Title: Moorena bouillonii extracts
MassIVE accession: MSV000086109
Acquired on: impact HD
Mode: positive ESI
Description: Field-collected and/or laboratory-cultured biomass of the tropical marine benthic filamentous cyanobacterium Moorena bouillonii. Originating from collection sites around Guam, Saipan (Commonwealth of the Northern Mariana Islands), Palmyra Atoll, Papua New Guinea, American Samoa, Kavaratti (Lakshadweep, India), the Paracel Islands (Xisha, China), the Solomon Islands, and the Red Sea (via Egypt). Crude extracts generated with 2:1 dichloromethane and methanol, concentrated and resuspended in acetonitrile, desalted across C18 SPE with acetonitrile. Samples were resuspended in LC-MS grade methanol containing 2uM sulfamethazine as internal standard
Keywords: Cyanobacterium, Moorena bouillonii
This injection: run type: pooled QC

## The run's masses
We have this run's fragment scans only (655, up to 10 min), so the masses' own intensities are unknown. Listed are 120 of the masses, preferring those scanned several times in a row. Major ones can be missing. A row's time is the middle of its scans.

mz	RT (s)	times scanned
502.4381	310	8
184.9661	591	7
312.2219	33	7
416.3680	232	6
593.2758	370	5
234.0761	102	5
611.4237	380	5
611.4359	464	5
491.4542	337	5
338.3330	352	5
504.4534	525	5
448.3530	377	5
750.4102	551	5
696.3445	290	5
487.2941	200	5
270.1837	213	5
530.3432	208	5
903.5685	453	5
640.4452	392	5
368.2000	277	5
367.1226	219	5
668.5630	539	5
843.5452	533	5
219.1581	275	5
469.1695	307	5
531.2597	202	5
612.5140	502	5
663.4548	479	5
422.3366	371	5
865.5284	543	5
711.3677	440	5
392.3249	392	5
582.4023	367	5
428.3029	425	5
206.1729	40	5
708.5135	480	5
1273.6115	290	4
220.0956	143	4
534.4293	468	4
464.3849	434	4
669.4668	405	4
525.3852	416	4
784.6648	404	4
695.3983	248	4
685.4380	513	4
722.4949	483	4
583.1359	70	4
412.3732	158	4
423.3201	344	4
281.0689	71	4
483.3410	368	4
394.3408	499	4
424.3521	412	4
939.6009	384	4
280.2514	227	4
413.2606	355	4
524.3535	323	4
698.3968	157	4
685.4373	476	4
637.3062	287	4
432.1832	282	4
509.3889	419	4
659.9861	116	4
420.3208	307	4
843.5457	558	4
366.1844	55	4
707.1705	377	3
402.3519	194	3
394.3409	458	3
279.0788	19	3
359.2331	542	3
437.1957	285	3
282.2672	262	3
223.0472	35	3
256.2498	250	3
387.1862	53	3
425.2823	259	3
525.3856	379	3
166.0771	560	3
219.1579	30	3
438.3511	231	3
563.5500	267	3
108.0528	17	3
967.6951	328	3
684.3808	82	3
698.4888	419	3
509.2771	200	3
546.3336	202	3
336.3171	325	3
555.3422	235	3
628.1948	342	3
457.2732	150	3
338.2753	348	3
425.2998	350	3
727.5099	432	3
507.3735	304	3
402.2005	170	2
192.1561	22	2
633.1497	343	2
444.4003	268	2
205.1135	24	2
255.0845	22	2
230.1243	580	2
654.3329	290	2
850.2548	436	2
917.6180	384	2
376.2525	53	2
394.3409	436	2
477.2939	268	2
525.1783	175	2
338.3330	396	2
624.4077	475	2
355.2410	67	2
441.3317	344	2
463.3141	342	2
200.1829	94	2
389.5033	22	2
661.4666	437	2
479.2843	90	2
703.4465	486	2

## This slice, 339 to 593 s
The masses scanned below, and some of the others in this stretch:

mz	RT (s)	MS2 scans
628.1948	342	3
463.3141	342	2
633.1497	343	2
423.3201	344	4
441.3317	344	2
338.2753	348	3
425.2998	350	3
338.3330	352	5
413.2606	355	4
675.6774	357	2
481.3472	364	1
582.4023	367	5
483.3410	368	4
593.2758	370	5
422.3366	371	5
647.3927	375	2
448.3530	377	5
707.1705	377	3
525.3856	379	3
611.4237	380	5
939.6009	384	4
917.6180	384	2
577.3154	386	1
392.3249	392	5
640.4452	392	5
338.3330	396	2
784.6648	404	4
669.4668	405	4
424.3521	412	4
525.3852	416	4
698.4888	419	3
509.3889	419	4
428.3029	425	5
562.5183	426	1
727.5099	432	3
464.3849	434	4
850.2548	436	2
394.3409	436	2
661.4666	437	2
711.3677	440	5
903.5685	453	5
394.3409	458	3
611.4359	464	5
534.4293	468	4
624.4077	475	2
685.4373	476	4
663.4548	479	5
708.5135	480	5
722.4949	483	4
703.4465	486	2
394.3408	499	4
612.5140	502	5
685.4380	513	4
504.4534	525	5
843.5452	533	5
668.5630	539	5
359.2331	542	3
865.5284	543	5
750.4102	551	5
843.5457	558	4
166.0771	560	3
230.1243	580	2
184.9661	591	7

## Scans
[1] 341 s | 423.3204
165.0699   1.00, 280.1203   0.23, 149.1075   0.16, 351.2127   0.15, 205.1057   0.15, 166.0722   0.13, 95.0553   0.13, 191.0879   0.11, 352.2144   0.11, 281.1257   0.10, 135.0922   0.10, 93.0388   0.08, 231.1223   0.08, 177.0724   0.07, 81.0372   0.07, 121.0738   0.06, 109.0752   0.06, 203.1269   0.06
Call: Small ions: 149.1075 C9H13N2+, 135.0922 C8H11N2+. No confident formula. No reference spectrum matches.

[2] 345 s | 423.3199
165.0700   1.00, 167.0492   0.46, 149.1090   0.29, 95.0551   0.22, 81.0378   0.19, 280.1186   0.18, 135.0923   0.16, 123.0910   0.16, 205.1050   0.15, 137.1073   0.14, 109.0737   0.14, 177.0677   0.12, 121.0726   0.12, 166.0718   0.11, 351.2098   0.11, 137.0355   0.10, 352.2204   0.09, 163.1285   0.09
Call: Small ions: 137.1073 C8H13N2+, 135.0923 C8H11N2+. No confident formula. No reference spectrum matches.

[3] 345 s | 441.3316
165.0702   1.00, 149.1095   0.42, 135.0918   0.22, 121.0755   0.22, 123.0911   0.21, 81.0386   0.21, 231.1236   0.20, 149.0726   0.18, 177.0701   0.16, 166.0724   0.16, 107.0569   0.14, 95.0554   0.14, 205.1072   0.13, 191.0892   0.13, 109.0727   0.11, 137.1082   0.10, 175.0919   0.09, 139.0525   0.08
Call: Small ions: 165.0702 C13H9+, 135.0918 C8H11N2+, 123.0911 C7H11N2+, 121.0755 C7H9N2+. No confident formula. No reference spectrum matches.

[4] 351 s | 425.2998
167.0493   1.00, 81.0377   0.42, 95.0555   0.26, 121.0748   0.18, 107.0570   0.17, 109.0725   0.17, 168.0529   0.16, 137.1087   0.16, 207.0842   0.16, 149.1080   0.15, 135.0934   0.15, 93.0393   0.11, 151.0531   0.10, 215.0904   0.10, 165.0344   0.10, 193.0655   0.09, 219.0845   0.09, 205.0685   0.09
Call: No confident formula. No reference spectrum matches.

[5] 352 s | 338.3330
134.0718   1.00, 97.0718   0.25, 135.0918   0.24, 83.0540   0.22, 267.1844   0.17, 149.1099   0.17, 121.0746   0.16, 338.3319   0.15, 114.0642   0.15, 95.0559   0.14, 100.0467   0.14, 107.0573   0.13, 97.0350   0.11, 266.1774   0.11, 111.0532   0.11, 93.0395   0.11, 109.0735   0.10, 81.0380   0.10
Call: Small ions: 135.0918 C8H11N2+. No confident formula. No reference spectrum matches.

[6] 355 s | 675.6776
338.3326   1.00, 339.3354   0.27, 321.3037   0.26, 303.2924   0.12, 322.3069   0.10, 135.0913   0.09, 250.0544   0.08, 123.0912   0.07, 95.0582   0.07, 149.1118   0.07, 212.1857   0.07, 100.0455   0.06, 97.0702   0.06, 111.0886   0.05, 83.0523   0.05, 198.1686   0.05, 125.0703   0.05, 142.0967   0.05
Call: Small ions: 135.0913 C8H11N2+, 123.0912 C7H11N2+. No confident formula. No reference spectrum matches.

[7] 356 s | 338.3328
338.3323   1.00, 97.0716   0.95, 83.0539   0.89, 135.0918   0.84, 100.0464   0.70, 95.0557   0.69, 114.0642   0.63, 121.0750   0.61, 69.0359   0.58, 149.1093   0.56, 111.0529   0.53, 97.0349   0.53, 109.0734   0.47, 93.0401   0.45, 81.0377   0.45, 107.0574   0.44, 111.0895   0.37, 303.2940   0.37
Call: Losses from the precursor: H2O + NH3 to 303.2940. Small ions: 135.0918 C8H11N2+. No confident formula. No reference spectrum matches.

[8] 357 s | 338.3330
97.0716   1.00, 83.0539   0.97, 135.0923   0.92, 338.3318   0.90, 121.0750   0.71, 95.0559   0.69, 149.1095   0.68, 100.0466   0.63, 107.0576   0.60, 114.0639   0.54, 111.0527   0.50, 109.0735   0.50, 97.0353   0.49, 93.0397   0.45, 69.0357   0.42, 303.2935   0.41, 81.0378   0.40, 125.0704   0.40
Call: Small ions: 135.0923 C8H11N2+. No confident formula. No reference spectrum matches.

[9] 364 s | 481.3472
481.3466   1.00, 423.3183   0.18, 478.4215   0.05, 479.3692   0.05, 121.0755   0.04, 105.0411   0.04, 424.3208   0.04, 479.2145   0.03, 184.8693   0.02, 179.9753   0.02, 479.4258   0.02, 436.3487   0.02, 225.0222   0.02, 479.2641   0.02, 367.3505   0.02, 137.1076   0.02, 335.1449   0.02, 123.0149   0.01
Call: Small ions: 137.1076 C8H13N2+, 121.0755 C7H9N2+. No confident formula. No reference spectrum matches.

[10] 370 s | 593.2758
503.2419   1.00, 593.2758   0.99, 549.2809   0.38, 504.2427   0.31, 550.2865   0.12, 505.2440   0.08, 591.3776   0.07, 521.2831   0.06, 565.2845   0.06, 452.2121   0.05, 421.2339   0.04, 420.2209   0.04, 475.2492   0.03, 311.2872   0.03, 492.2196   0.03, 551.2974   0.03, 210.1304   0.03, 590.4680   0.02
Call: Tentative composition C35H37N4O5+. A better scan would help confirm this.
Annotated peaks: 593.2758 C35H37N4O5+ (precursor); 503.2419 C29H33N3O5+•; 452.2121 C32H26N3+

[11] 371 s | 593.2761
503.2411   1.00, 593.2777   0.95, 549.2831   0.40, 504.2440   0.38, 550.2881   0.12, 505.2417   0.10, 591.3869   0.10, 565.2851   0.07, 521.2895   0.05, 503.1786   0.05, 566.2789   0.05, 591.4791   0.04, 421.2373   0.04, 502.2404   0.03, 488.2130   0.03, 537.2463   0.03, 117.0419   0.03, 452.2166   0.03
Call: The ion is C35H37N4O5+. A better scan would help confirm this.

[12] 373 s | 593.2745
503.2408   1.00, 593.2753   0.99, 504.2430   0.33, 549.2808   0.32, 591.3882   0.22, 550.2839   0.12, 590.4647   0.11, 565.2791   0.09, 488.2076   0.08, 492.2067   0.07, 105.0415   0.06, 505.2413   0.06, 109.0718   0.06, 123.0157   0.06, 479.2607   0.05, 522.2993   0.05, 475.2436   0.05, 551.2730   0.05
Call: Tentative composition C35H37N4O5+. A better scan would help confirm this.

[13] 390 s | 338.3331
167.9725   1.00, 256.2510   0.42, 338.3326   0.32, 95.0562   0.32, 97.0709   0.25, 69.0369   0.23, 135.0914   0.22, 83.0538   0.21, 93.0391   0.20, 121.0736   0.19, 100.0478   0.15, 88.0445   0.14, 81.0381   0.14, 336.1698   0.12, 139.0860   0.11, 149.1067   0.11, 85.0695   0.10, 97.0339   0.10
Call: Small ions: 135.0914 C8H11N2+. No confident formula. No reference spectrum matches.

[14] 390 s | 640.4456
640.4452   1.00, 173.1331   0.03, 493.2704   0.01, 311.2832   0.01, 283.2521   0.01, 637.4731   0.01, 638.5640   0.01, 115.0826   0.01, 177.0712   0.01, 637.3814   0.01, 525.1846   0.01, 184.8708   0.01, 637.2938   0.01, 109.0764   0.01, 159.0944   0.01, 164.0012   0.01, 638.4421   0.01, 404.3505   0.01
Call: Small ions: 173.1331 C13H17+, 109.0764 C6H9N2+. No confident formula. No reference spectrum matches.

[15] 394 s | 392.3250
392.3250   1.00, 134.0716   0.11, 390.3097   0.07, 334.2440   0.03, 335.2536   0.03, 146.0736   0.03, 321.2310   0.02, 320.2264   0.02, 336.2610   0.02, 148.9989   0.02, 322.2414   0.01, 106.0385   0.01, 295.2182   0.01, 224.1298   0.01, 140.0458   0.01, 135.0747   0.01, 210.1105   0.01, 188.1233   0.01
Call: Losses from the precursor: C4H8 to 336.2610. Small ions: 140.0458 C5H6N3O2+, 134.0716 C7H8N3+. No confident formula. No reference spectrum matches.

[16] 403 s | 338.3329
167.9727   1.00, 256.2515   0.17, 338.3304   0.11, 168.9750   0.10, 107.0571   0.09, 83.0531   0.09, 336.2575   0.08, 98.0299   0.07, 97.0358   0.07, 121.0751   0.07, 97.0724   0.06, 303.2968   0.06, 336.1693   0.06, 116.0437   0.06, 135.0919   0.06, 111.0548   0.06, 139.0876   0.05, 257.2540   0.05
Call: Small ions: 135.0919 C8H11N2+, 111.0548 C5H7N2O+. No confident formula. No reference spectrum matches.

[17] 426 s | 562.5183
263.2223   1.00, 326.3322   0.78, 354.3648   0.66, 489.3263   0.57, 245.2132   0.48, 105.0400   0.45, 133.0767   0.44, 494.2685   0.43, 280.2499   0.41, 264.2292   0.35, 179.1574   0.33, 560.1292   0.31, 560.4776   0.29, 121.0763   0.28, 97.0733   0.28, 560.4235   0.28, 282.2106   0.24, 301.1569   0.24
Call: Small ions: 121.0763 C7H9N2+. No confident formula. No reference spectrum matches.

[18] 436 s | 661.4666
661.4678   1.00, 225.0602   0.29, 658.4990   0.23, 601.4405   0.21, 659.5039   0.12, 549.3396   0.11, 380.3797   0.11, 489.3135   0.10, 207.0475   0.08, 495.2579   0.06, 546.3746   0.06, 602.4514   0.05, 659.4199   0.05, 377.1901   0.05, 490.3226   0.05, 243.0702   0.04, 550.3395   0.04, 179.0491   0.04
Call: Tentative composition C37H66NaO8+.

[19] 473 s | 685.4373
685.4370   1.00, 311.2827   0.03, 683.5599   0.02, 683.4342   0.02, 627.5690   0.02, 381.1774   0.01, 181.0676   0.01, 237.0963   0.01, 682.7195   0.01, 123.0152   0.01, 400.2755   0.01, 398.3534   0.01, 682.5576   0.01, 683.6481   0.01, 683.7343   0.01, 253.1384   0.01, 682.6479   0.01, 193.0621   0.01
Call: The ion is C42H63NaO4P+. Another ion of the same compound would help confirm this.

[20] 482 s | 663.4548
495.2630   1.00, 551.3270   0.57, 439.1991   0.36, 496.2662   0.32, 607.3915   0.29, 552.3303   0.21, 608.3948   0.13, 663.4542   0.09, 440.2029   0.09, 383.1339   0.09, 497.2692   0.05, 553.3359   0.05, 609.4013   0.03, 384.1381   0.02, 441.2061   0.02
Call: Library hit: Tris(2,4-di-tert-butylphenyl)phosphate; C42H63O4P; [M+H]+; CC(C)(C)c1ccc(OP(=O)(Oc2ccc(C(C)(C)C)cc2C(C)(C)C)Oc2ccc(C(C)(C)C)cc2C(C)(C)C)c(C(C)(C)C)c1. Compound class: Organic acids and derivatives / Organic phosphoric acids and derivatives.
Annotated peaks: 663.4542 C42H64O4P+ (precursor); 607.3915 C38H56O4P+; 551.3270 C34H48O4P+

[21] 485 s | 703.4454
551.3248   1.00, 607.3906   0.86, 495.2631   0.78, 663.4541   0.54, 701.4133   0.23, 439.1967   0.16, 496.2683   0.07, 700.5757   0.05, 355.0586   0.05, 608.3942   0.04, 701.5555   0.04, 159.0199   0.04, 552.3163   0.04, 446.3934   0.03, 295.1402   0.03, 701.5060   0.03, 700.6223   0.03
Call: Tentative composition C42H65NaO5P+.
Annotated peaks: 663.4541 C42H64O4P+; 551.3248 C32H49NaO4P+; 495.2631 C28H41NaO4P+

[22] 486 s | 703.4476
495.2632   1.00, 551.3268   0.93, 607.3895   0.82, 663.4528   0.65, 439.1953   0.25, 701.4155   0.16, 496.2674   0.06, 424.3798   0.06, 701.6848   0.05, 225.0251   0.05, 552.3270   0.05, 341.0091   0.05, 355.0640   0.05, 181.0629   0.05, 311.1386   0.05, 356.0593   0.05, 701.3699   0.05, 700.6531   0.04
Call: Tentative composition C42H65NaO5P+.
Annotated peaks: 495.2632 C28H41NaO4P+; 311.1386 C14H25NaO4P+

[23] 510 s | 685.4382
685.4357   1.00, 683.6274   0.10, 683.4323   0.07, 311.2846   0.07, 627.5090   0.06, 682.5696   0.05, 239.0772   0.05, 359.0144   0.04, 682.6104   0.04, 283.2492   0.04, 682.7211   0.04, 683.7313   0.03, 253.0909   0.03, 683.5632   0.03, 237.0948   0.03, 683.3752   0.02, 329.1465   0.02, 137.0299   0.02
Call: The ion is C42H63NaO4P+. Another ion of the same compound would help confirm this.

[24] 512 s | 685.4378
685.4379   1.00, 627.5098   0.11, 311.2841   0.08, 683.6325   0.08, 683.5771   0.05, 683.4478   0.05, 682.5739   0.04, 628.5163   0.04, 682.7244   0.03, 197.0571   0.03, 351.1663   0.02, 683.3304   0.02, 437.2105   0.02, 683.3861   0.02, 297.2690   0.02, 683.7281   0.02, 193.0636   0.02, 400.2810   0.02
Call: The ion is C42H63NaO4P+. Another ion of the same compound would help confirm this.

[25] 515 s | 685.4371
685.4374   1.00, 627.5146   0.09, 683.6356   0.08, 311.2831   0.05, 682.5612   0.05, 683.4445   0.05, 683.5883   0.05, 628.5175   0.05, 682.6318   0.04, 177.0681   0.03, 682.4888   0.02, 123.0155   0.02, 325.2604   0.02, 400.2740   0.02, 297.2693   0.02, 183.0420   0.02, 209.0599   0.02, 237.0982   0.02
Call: The ion is C42H63NaO4P+. Another ion of the same compound would help confirm this.

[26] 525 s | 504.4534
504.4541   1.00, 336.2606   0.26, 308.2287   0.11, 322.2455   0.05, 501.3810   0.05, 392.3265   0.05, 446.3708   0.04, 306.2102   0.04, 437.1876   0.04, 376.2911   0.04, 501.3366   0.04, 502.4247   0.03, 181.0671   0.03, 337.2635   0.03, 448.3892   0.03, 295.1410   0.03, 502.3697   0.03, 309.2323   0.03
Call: Losses from the precursor: C4H8 to 448.3892. No confident formula. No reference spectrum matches.

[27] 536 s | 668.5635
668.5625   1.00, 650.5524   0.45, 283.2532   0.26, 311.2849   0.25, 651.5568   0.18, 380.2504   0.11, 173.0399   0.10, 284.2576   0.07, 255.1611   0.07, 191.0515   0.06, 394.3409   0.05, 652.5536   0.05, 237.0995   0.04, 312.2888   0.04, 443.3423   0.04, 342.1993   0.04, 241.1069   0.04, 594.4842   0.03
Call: Tentative composition C43H74NO4+. A better scan would help confirm this.

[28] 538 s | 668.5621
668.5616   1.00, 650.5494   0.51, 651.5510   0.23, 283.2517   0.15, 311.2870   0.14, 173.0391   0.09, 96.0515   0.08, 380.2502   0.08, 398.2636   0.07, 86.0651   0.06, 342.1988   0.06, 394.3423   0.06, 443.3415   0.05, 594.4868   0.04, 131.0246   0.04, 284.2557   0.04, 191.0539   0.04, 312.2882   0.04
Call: Tentative composition C43H74NO4+. A better scan would help confirm this.

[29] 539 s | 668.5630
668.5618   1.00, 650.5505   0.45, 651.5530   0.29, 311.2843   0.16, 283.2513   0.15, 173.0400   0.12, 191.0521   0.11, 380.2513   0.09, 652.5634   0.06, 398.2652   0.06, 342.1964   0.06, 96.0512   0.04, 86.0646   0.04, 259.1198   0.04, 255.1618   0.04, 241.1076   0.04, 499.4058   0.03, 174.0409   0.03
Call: Tentative composition C43H74NO4+. A better scan would help confirm this.

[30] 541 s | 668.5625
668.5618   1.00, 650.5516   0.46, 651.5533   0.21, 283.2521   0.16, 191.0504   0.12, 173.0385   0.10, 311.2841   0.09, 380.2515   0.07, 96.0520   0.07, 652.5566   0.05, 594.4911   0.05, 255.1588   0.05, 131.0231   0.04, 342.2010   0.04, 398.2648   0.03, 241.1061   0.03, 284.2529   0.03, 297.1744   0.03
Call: Tentative composition C43H74NO4+. A better scan would help confirm this.

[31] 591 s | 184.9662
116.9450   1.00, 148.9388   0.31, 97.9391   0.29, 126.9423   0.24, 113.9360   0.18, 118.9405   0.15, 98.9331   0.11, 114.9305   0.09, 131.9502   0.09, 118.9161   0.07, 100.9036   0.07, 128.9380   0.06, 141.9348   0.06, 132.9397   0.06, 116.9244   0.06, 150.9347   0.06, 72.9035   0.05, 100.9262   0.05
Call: Reads as inorganic or metal-containing ion.

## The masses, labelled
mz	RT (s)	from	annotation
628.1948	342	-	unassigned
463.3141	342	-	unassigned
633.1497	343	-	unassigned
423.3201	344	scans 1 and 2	unassigned
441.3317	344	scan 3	unassigned
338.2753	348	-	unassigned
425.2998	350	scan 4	unassigned
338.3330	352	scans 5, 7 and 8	unassigned
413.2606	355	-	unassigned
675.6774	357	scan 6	unassigned
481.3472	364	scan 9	unassigned
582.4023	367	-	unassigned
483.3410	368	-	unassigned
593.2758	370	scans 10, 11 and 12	tentatively C35H37N4O5+
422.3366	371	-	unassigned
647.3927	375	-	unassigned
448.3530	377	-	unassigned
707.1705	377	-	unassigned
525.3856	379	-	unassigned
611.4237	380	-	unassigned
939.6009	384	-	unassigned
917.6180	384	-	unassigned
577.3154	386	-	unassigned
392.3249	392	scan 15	unassigned
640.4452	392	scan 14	unassigned
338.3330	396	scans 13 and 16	unassigned
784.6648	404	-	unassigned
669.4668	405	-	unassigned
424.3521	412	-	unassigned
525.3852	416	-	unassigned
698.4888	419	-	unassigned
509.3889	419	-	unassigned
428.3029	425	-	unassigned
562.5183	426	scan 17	unassigned
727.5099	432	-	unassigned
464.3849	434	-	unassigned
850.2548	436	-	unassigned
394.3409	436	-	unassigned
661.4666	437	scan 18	tentatively C37H66NaO8+
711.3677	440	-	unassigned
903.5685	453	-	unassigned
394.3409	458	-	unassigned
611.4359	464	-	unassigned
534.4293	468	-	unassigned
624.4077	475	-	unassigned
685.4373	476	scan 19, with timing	probably [M+Na]+ of the molecule that gives 663.4548 (putatively Tris(2,4-di-tert-butylphenyl)phosphate), usually a lab contaminant
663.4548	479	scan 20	putatively Tris(2,4-di-tert-butylphenyl)phosphate, C42H63O4P [M+H]+, usually a lab contaminant
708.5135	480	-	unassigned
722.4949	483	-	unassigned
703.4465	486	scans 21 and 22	tentatively C42H65NaO5P+
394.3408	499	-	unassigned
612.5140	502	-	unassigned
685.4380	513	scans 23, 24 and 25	probably C42H63NaO4P+
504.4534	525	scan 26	unassigned
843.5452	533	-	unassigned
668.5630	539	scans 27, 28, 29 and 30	tentatively C43H74NO4+
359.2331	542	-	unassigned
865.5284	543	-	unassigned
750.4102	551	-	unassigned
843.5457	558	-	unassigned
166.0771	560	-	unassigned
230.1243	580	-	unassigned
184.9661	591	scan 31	probably an inorganic or metal-containing ion

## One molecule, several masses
- At 479 s, 2 masses probably come from one molecule, putatively Tris(2,4-di-tert-butylphenyl)phosphate (C42H63O4P), usually a lab contaminant: 663.4548 [M+H]+ and 685.4373 [M+Na]+.